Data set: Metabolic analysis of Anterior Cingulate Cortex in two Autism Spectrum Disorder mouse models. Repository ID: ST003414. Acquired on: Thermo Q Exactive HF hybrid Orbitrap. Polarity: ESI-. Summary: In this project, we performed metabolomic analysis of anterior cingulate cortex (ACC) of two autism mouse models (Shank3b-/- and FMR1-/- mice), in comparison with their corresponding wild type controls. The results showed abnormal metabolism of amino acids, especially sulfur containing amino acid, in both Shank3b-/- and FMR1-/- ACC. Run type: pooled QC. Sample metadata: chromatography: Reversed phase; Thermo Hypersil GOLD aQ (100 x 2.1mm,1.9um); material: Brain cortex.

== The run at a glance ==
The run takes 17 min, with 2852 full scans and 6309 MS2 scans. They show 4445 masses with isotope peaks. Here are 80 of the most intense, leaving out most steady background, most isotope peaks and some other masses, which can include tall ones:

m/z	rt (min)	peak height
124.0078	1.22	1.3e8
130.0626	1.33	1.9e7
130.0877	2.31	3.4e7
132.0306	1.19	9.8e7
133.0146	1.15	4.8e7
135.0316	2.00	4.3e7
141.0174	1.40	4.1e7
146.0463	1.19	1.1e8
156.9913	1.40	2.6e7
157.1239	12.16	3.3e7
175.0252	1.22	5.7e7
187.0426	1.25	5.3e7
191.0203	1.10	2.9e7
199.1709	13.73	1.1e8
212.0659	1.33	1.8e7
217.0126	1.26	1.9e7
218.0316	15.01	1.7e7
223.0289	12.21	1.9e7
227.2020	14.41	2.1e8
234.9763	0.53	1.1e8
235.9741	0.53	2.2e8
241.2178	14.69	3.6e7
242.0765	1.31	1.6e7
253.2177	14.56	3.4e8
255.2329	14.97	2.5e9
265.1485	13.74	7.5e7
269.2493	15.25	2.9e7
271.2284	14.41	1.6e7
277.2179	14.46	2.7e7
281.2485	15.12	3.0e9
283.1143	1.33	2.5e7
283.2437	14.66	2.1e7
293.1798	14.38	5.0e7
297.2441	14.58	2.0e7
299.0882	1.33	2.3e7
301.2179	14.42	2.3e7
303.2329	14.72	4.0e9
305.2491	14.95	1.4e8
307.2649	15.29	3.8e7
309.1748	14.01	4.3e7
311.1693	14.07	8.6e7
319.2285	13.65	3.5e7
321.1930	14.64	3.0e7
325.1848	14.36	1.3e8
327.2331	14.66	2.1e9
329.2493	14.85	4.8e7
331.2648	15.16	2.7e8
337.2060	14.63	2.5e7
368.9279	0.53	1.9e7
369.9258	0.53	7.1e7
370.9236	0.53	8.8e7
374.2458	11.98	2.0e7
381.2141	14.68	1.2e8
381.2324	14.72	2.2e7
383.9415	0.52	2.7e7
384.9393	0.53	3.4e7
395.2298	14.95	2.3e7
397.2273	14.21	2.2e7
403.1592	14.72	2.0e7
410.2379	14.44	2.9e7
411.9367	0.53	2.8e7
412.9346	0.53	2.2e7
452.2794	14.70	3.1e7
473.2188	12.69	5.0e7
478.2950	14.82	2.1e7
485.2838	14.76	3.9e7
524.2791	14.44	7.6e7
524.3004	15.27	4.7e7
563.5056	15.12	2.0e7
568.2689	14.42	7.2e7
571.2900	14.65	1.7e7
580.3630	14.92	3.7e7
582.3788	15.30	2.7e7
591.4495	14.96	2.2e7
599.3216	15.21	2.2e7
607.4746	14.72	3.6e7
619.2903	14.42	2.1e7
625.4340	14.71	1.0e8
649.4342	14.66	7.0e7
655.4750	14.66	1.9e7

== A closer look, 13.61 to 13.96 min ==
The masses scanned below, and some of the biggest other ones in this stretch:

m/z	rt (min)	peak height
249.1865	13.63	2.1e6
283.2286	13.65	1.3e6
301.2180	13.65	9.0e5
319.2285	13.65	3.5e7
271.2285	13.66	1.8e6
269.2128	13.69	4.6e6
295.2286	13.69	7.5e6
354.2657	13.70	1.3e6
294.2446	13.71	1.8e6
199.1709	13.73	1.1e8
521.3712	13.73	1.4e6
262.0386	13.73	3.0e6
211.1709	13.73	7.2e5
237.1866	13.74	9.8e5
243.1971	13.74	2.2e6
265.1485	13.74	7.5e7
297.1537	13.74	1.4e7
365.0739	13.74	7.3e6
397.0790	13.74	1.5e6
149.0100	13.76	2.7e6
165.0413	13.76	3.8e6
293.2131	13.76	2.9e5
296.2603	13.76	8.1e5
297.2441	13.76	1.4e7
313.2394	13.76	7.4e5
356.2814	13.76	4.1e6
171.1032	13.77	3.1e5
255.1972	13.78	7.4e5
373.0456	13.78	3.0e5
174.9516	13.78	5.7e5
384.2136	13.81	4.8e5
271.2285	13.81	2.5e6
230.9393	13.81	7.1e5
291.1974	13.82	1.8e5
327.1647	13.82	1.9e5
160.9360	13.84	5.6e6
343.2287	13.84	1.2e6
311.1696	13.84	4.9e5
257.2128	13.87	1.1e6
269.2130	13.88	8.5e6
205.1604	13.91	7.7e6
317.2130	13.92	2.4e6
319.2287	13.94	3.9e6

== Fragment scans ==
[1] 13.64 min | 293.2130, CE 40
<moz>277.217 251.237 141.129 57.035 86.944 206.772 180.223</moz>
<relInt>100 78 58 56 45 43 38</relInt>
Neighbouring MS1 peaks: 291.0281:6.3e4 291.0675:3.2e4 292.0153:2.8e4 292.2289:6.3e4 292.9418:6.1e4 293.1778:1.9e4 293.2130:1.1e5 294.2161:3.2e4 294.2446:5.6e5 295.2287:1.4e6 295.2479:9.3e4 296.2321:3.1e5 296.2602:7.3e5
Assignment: Fragment formulas: 141.129 C9H17O-, 57.035 C3H5O-. Ion formula probably C18H29O3-.

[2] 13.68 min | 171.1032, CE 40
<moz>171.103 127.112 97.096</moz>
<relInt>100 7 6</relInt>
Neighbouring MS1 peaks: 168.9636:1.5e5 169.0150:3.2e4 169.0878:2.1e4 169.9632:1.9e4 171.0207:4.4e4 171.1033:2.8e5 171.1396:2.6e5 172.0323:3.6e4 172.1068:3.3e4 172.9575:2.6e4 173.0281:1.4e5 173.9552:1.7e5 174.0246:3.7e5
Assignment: Ion formula C9H15O3-; adduct and structure open. Possibly formed in the source. Confidence 0.98.

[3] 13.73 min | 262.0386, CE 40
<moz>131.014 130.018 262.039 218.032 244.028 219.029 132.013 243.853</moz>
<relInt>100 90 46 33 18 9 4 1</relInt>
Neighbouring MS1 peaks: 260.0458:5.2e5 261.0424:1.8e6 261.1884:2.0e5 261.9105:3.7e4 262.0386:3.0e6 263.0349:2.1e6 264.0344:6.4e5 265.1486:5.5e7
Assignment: Likely metal adduct ion. Confidence 0.60.

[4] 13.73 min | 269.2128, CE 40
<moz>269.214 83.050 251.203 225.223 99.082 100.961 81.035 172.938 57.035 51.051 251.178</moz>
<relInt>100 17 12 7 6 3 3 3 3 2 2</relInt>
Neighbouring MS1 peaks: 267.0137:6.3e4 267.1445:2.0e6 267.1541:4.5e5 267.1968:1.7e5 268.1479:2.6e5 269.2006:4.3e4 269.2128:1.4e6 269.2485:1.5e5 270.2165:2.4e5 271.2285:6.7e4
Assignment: Assigned product ions: 251.203 C16H27O2-, 225.223 C15H29O-, 83.050 C5H7O-. Ion formula C16H29O3-; adduct and structure open. Confidence 1.00. Class: Fatty Acyls.

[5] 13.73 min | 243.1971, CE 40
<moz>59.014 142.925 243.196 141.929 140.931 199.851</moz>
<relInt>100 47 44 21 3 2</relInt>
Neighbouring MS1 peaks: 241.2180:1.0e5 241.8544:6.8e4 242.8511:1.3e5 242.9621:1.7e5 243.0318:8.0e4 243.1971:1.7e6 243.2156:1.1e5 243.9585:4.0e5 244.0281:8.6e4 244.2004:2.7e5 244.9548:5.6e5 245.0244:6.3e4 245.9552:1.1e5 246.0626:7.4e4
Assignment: Ion formula C14H27O3-; adduct and structure open. Confidence 0.94. Class: Fatty Acyls.

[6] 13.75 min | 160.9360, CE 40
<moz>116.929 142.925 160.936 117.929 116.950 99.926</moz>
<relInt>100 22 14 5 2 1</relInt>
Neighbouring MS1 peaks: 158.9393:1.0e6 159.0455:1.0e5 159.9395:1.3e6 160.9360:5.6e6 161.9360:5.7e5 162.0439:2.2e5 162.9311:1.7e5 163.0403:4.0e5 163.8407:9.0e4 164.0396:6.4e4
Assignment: Likely inorganic or metal-containing ion. Confidence 0.80.

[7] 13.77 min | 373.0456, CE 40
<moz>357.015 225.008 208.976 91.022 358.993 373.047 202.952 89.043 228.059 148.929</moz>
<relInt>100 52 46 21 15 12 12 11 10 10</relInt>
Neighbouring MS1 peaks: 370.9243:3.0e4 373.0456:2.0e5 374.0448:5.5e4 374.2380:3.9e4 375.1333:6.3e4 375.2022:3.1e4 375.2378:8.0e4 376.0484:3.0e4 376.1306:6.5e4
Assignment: Formula candidates: C11H17O12S-, score 0.25.

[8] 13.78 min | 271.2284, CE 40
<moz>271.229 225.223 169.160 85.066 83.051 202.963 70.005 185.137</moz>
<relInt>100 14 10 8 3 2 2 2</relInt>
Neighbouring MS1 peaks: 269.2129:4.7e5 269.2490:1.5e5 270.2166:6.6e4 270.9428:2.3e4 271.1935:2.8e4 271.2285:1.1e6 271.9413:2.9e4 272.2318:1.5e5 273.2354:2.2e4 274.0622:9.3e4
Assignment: Ion formula C16H31O3-; adduct and structure open. Confidence 1.00. Class: Fatty Acyls.

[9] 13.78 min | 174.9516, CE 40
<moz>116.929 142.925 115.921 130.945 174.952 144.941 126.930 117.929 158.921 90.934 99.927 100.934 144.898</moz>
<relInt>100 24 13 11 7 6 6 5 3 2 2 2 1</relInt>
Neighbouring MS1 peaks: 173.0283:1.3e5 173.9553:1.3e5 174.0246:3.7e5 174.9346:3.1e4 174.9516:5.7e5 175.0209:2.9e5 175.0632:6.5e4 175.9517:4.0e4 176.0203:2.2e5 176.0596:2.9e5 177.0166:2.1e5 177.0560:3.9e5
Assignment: Likely inorganic or metal-containing ion. Confidence 0.80.

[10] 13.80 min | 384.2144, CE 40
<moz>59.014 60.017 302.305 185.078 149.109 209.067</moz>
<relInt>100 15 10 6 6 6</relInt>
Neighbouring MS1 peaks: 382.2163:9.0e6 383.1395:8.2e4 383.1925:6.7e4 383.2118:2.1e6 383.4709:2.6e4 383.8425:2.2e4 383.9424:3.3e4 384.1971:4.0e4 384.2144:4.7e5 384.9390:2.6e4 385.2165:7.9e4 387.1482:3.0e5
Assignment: Formula candidates: C18H30N3O6-, score 0.09.

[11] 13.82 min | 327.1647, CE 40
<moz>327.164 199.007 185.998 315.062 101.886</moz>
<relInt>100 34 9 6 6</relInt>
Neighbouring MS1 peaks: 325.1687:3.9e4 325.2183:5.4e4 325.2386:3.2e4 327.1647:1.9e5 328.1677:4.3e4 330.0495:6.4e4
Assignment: C17H27O4S-; most likely C17H28O4S as [M-H]-. No structure assigned. A better scan would help confirm this. Confidence 0.89.

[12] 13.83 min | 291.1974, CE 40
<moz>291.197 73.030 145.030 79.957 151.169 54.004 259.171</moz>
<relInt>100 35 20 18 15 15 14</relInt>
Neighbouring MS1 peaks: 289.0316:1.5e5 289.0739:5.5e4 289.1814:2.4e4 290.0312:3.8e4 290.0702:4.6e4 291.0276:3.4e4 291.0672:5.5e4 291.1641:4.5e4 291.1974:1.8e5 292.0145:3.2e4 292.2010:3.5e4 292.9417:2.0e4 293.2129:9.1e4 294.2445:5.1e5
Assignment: Fragments: 145.030 C9H5O2-, 73.030 C3H5O2-. Ion formula C18H27O3-; adduct and structure open. Confidence 0.93.

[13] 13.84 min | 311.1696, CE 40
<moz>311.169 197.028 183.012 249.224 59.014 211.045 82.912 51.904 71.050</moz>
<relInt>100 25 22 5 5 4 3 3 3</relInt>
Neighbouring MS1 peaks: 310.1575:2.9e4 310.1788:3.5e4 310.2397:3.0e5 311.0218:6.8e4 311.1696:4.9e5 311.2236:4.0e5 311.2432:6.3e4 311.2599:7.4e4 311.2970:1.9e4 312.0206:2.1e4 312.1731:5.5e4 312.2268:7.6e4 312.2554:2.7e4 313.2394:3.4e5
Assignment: C17H27O3S-; most likely C17H28O3S as [M-H]-. No structure assigned. Confidence 0.98. Class: Benzene and substituted derivatives.
Structure candidates for C17H28O3S [M-H]-, most likely first: 4-undecan-3-ylbenzenesulfonic acid, CCCCCCCCC(CC)c1ccc(S(=O)(=O)O)cc1 5%; 4-undecan-4-ylbenzenesulfonic acid, CCCCCCCC(CCC)c1ccc(S(=O)(=O)O)cc1 (in silico) 4%; C11-LAS, CCCCCCC(CCCC)c1ccc(S(=O)(=O)O)cc1 3%; something else 88%

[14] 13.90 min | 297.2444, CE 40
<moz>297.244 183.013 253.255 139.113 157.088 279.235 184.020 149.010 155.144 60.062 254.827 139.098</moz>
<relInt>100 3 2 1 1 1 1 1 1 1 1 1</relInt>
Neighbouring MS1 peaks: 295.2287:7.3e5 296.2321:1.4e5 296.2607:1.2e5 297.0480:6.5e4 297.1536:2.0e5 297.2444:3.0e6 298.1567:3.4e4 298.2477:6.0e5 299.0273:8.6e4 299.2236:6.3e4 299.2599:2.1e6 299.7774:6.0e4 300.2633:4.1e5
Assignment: Mass differences fit H2O to 279.235, CO2 to 253.255. Ion formula C18H33O3-; adduct and structure open. A better scan would help confirm this.

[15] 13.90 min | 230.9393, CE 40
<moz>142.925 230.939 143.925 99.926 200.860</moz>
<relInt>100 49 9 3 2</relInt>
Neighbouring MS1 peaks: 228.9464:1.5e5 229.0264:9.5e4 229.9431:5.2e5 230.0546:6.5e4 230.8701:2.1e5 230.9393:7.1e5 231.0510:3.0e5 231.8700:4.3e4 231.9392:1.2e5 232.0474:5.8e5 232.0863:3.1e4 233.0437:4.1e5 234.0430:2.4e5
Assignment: Likely inorganic or metal-containing ion. Confidence 0.80.

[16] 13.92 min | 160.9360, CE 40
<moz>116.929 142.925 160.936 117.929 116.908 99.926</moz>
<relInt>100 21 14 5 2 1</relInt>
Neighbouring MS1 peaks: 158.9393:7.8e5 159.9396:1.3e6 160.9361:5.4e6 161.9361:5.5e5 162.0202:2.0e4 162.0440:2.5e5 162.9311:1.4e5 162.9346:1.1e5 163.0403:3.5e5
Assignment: Likely inorganic or metal-containing ion. Confidence 0.80.

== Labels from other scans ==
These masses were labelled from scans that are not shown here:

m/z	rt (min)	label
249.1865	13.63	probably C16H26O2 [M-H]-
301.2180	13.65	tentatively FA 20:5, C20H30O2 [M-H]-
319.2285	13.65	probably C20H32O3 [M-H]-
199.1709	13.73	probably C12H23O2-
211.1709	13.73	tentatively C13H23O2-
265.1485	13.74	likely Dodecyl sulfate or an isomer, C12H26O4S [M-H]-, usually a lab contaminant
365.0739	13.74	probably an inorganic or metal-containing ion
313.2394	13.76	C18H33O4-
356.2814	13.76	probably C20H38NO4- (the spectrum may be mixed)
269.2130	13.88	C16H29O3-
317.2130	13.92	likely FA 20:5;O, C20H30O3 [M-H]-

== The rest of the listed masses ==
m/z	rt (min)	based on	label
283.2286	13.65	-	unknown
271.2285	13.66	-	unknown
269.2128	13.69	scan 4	C16H29O3-
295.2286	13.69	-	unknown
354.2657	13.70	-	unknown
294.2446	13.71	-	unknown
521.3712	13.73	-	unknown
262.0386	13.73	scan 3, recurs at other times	probably a metal adduct ion (perhaps background, or a peak's tail)
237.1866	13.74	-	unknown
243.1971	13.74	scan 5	C14H27O3-
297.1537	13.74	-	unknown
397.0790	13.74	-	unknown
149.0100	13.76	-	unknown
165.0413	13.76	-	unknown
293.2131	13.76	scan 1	tentatively C18H29O3-
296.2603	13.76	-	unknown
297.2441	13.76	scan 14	probably C18H33O3-
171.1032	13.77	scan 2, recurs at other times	C9H15O3- (perhaps background, or a peak's tail)
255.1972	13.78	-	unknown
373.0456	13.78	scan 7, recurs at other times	unknown (perhaps background, or a peak's tail)
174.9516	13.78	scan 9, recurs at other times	probably an inorganic or metal-containing ion (perhaps background, or a peak's tail)
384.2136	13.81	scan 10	unknown
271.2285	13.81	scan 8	C16H31O3-
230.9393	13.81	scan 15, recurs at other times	probably an inorganic or metal-containing ion (perhaps background, or a peak's tail)
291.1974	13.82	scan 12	C18H27O3-
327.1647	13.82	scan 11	probably C17H28O4S [M-H]-
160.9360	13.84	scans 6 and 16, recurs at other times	probably an inorganic or metal-containing ion (perhaps background, or a peak's tail)
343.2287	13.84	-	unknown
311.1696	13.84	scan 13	probably C17H28O3S [M-H]-
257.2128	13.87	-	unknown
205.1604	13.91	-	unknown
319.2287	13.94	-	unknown